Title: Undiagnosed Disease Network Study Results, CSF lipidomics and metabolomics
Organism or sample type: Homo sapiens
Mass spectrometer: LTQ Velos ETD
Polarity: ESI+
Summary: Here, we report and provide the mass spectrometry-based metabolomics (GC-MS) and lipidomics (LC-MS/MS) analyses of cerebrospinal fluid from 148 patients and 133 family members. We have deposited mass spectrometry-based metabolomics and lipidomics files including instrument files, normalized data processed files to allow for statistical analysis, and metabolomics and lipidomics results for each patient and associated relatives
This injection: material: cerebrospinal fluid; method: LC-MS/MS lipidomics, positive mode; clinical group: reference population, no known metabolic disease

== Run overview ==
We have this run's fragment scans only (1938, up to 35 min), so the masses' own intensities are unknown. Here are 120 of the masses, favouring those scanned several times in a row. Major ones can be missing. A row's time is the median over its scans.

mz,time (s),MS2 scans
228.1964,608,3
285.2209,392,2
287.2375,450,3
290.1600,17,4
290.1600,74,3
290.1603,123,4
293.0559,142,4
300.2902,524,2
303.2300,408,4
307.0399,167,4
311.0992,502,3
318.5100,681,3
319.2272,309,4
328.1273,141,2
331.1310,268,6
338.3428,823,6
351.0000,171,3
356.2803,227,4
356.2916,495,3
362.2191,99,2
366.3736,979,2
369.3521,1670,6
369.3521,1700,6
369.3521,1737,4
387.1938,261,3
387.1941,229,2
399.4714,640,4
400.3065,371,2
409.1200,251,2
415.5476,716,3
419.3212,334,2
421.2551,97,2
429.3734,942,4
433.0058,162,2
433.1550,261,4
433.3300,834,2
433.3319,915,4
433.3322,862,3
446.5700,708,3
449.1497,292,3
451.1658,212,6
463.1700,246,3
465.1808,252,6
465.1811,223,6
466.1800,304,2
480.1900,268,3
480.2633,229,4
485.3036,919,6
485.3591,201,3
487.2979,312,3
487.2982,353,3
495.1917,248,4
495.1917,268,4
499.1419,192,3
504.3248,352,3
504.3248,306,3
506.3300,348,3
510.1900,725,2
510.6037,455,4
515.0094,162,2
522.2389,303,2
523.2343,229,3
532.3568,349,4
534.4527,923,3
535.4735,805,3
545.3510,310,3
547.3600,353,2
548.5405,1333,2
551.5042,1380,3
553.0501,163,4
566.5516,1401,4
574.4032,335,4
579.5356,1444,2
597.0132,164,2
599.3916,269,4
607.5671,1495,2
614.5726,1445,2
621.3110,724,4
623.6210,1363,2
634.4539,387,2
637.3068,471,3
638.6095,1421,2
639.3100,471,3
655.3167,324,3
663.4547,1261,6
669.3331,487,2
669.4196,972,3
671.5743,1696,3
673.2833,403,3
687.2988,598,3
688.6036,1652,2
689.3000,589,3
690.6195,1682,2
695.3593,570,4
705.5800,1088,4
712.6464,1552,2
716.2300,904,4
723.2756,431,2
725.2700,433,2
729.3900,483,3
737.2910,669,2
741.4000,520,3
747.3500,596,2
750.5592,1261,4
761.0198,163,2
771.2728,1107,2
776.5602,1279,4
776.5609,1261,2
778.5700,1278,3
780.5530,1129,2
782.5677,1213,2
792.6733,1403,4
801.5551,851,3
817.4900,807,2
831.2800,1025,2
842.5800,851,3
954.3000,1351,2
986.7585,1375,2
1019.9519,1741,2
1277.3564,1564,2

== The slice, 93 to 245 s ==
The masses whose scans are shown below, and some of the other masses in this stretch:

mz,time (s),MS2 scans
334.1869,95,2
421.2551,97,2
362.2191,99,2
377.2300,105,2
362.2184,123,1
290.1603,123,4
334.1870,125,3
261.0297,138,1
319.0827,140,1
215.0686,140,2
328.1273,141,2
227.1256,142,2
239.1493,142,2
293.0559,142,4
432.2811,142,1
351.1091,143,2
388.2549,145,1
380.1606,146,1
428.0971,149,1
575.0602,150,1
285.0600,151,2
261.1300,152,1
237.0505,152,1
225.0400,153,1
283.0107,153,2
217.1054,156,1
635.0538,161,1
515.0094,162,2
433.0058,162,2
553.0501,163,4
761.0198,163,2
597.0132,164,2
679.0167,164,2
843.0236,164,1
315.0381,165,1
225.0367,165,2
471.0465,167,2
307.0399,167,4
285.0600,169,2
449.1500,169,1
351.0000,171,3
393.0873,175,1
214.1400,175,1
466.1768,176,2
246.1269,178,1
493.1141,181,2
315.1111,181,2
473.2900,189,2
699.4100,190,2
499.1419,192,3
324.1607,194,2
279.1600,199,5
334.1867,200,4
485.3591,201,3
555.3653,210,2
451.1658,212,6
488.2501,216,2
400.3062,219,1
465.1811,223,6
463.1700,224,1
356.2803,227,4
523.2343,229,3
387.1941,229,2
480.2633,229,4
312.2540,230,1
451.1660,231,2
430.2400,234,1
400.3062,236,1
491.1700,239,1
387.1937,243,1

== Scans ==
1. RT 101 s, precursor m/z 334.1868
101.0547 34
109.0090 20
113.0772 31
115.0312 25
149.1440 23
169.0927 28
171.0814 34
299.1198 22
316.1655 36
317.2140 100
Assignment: Unassigned.

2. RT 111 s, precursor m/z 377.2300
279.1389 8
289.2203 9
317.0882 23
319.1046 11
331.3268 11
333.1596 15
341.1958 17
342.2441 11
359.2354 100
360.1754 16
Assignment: Ion formula probably C20H34NaO5+. A better scan would help confirm this. Some main peaks are unassigned, so the spectrum may be mixed.

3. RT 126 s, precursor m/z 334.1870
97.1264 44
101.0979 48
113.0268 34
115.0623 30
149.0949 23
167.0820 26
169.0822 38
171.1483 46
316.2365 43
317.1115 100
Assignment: The ion is C15H28NO7+. A better scan would help confirm this. Some main peaks are unassigned, so the spectrum may be mixed.

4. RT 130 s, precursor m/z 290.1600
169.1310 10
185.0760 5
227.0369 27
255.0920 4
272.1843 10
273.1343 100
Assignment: C13H24NO6+; most likely C13H20O6 as [M+NH4]+. No structure assigned. A better scan would help confirm this. (p = 0.86).
Ranked candidates for C13H20O6 [M+NH4]+:
- 6,8-dioxotridecanedioic acid, O=C(O)CCCCC(=O)CC(=O)CCCCC(=O)O, p=0.04
- CCC1CC(=O)OC(C)CC(=O)OC(C)CC(=O)O1, p=0.03
- CC(C)(CC(=O)CC(=O)CC(C)(C)C(=O)O)C(=O)O (in silico), p=0.03
- something else, p=0.90
Annotated peaks:
- m/z 273.1343 C13H21O6+ (loss of NH3)

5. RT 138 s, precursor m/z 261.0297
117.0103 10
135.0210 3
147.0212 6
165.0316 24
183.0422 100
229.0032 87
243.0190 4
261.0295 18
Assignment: Likely metal adduct ion. (p = 0.72)

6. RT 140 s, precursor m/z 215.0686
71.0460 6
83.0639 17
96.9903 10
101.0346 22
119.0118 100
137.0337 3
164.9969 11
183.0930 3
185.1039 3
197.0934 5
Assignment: Ion formula probably C11H12NaO3+. A better scan would help confirm this.

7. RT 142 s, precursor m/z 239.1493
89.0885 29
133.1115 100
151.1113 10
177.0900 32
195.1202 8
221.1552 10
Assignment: The ion is C10H23O6+. A better scan would help confirm this. Some main peaks are unassigned, so the spectrum may be mixed.

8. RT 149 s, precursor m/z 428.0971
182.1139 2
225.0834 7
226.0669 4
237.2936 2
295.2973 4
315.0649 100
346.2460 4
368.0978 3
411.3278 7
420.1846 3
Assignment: Ion formula probably C21H23BrN3O2+. A better scan would help confirm this.

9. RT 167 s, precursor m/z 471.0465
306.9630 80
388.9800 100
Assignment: Likely inorganic or metal-containing ion. (p = 0.65)

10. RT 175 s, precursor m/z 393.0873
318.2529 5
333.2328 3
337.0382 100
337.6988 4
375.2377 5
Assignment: Tentative formulas, best first: C16H17N4O6S+ 0.32.

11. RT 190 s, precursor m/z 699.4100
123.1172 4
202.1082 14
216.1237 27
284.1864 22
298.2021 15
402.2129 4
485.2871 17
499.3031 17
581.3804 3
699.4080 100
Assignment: Small ions: 123.1172 C9H15+.

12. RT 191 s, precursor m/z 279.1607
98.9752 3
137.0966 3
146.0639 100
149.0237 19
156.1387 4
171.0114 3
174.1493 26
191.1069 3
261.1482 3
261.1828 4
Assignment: The ion is C16H23O4+. A better scan would help confirm this.

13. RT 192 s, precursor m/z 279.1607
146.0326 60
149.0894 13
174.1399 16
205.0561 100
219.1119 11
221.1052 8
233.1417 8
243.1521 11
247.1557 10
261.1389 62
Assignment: Ion formula probably C16H23O4+. A better scan would help confirm this. Some main peaks are unassigned, so the spectrum may be mixed.

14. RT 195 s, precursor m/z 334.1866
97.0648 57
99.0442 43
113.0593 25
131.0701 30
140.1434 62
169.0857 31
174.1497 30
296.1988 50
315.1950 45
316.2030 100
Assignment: Ion formula probably C15H28NO7+.

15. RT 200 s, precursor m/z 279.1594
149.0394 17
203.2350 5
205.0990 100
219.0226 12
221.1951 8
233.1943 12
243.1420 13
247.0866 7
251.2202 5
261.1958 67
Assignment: The ion is C16H23O4+. A better scan would help confirm this. Some main peaks are unassigned, so the spectrum may be mixed.

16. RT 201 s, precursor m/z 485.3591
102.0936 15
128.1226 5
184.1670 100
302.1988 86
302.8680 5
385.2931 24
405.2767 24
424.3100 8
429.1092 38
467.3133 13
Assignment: Ion formula probably C26H49N2O6+.

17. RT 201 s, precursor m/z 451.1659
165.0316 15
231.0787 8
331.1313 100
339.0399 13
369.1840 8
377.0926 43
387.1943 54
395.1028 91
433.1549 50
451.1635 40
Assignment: Mass differences fit H2O to 433.1549, C4H8 to 395.1028.

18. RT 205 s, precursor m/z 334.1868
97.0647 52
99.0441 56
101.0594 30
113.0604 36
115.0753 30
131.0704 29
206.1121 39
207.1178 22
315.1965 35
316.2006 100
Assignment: The ion is C15H28NO7+. A better scan would help confirm this.

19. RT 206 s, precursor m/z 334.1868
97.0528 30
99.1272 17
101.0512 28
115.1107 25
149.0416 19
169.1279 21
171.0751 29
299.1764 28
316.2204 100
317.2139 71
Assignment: The ion is C15H28NO7+. A better scan would help confirm this. Some main peaks are unassigned, so the spectrum may be mixed.

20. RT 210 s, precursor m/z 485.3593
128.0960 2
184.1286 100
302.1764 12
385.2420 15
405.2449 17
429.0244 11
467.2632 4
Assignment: Ion formula probably C26H49N2O6+. A better scan would help confirm this. Some main peaks are unassigned, so the spectrum may be mixed.

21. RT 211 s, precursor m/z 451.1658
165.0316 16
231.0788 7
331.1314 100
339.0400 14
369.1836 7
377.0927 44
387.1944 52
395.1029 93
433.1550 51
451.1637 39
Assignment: Mass differences fit H2O to 433.1550, C4H8 to 395.1029. Tentative formulas, best first: C19H33O8P2+ 0.51. If right, neutral C19H32O8P2, [M+H]+. Under C19H33O8P2+: peaks explained: 433.1550 C19H31O7P2+, 395.1029 C15H25O8P2+, 377.0927 C15H23O7P2+, 369.1836 C19H30O5P+, 339.0400 C11H17O8P2+, 231.0788 C10H16O4P+, 165.0316 C5H10O4P+.

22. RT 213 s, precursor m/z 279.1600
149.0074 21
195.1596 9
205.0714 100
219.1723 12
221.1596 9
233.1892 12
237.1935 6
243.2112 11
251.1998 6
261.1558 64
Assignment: The ion is C16H23O4+. A better scan would help confirm this. Some main peaks are unassigned, so the spectrum may be mixed.

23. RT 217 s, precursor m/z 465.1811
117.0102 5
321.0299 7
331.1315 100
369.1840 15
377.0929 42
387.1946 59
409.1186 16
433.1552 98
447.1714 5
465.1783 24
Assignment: Mass differences fit CH4O to 433.1552, C4H8 to 409.1186. Tentative formulas, best first: C20H35O8P2+ 0.62. If right, neutral C20H34O8P2, [M+H]+. Under C20H35O8P2+: assigned ions: 447.1714 C20H33O7P2+, 433.1552 C19H31O7P2+, 409.1186 C16H27O8P2+, 377.0929 C15H23O7P2+, 369.1840 C19H30O5P+, 321.0299 C11H15O7P2+.

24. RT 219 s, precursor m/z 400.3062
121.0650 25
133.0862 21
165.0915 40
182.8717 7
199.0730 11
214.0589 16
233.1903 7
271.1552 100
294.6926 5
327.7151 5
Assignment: [M+NH4]+ of C22H38O5; a weak lead is Triton X-45(n=4), CC(C)(C)CC(C)(C)c1ccc(OCCOCCOCCOCCO)cc1 or something close to it. (p = 0.52).
Ranked candidates for C22H38O5 [M+NH4]+:
- Triton X-45(n=4), CC(C)(C)CC(C)(C)c1ccc(OCCOCCOCCOCCO)cc1, p=0.41
- CCCCCC(C)(C)c1ccc(OCCOCCOCCOCCO)cc1, p=0.04
- something else, p=0.55
Annotated peaks:
- m/z 121.0650 C8H9O+
- m/z 165.0915 C10H13O2+
- m/z 271.1552 C14H23O5+

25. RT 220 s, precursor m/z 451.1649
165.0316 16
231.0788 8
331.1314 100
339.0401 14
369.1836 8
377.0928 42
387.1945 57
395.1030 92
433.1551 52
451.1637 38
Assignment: Mass differences fit H2O to 433.1551, C4H8 to 395.1030. Tentative formulas, best first: C19H33O8P2+ 0.59; C24H29NaO5P+ 0.08. If right, neutral C19H32O8P2, [M+H]+. Under C19H33O8P2+: peaks explained: 433.1551 C19H31O7P2+, 395.1030 C15H25O8P2+, 377.0928 C15H23O7P2+, 369.1836 C19H30O5P+, 339.0401 C11H17O8P2+, 231.0788 C10H16O4P+, 165.0316 C5H10O4P+.

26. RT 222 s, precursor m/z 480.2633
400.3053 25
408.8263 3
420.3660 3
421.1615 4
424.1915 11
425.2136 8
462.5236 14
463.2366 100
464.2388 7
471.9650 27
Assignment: Mass differences fit NH3 to 463.2366, SO3 to 400.3053. Tentative formulas, best first: C22H42NO8S+ 0.11.

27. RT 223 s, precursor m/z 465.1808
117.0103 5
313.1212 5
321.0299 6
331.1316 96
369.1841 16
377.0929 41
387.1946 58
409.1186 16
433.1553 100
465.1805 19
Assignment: Mass differences fit CH4O to 433.1553, C4H8 to 409.1186. Tentative formulas, best first: C20H35O8P2+ 0.62. If right, neutral C20H34O8P2, [M+H]+. Under C20H35O8P2+: assigned ions: 433.1553 C19H31O7P2+, 409.1186 C16H27O8P2+, 377.0929 C15H23O7P2+, 369.1841 C19H30O5P+, 321.0299 C11H15O7P2+, 313.1212 C15H22O5P+.

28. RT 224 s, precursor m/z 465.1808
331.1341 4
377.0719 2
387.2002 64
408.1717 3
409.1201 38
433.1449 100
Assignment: Tentative formulas, best first: C29H25N2O4+ 0.18.

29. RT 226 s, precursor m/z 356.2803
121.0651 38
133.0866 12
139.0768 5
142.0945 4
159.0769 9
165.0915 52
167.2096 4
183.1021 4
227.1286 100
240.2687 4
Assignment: [M+NH4]+ of C20H34O4; a weak lead is CC(C)(C)CC(C)(C)c1ccc(OCCOCCOCCO)cc1 or something close to it. (p = 0.52). Class: Benzene and substituted derivatives.
Ranked candidates for C20H34O4 [M+NH4]+:
- CC(C)(C)CC(C)(C)c1ccc(OCCOCCOCCO)cc1, p=0.38
- CCCCCC(C)(C)c1ccc(OCCOCCOCCO)cc1, p=0.06
- something else, p=0.56
Annotated peaks:
- m/z 121.0651 C8H9O+
- m/z 165.0915 C10H13O2+
- m/z 183.1021 C10H15O3+
- m/z 227.1286 C12H19O4+
- m/z 240.2687 C16H34N+

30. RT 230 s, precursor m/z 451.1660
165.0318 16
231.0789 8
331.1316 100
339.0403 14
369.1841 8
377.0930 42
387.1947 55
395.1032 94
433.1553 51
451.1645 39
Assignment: Mass differences fit H2O to 433.1553, C4H8 to 395.1032. Tentative formulas, best first: C19H33O8P2+ 0.29.

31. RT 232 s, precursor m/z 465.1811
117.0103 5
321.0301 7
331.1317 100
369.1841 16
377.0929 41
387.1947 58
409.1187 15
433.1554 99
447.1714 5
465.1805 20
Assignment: Mass differences fit CH4O to 433.1554, C4H8 to 409.1187. Tentative formulas, best first: C20H35O8P2+ 0.62. If right, neutral C20H34O8P2, [M+H]+. Under C20H35O8P2+: assigned ions: 447.1714 C20H33O7P2+, 433.1554 C19H31O7P2+, 409.1187 C16H27O8P2+, 377.0929 C15H23O7P2+, 369.1841 C19H30O5P+, 321.0301 C11H15O7P2+.

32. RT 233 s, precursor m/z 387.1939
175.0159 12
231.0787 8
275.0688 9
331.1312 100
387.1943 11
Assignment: Mass differences fit C4H8 to 331.1312. Tentative formulas, best first: C19H32O6P+ 0.56; C24H28NaO3+ 0.08. Under C19H32O6P+: fragments: 331.1312 C15H24O6P+, 275.0688 C11H16O6P+, 231.0787 C10H16O4P+, 175.0159 C6H8O4P+.

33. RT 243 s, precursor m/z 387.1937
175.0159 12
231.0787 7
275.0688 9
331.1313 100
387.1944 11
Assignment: Mass differences fit C4H8 to 331.1313. Tentative formulas, best first: C19H32O6P+ 0.58; C24H28NaO3+ 0.09. Under C19H32O6P+: fragment formulas: 331.1313 C15H24O6P+, 275.0688 C11H16O6P+, 231.0787 C10H16O4P+, 175.0159 C6H8O4P+.

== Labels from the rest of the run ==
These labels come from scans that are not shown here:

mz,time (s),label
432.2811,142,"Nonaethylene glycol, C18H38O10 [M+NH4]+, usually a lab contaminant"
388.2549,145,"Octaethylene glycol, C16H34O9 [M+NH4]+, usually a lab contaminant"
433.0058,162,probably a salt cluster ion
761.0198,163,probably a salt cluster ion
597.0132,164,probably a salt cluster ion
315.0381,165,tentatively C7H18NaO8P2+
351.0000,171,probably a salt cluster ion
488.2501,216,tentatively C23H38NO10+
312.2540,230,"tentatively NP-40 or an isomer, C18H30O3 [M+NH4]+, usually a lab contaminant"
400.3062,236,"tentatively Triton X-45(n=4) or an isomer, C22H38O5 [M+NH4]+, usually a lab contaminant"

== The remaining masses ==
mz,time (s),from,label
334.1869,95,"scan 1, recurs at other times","unlabelled (perhaps background, or a peak's tail)"
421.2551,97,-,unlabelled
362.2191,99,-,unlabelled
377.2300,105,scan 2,tentatively C20H34NaO5+ (the spectrum may be mixed)
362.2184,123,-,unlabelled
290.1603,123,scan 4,probably C13H20O6 [M+NH4]+
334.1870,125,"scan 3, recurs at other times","probably C15H28NO7+ (the spectrum may be mixed) (perhaps background, or a peak's tail)"
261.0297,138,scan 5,probably a metal adduct ion
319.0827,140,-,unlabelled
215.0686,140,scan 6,tentatively C11H12NaO3+
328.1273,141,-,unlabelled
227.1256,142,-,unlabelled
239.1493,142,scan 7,probably C10H23O6+ (the spectrum may be mixed)
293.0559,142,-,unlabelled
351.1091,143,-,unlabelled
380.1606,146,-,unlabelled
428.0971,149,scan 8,tentatively C21H23BrN3O2+
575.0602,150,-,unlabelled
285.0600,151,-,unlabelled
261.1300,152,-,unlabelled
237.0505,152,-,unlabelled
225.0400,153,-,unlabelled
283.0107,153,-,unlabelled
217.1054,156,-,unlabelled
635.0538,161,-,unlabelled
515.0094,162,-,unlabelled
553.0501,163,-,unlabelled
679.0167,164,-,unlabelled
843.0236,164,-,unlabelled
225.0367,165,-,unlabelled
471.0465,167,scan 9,probably an inorganic or metal-containing ion
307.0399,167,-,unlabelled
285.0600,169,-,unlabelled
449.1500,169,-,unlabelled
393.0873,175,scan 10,unlabelled
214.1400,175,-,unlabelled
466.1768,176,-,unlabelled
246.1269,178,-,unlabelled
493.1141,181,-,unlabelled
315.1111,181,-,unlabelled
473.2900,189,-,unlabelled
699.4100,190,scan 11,unlabelled
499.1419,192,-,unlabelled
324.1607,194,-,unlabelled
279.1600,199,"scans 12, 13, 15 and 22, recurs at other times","probably C16H23O4+ (perhaps background, or a peak's tail)"
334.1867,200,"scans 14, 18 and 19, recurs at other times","tentatively C15H28NO7+ (perhaps background, or a peak's tail)"
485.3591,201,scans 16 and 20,tentatively C26H49N2O6+
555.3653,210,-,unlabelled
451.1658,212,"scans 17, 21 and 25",unlabelled
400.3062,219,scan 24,"tentatively Triton X-45(n=4) or an isomer, C22H38O5 [M+NH4]+, usually a lab contaminant"
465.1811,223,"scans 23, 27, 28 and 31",unlabelled
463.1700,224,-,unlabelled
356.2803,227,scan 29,"tentatively CC(C)(C)CC(C)(C)c1ccc(OCCOCCOCCO)cc1 or an isomer, C20H34O4 [M+NH4]+, usually a lab contaminant"
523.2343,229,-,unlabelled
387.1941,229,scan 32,unlabelled
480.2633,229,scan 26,unlabelled
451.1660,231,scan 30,unlabelled
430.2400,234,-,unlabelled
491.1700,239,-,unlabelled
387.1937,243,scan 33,unlabelled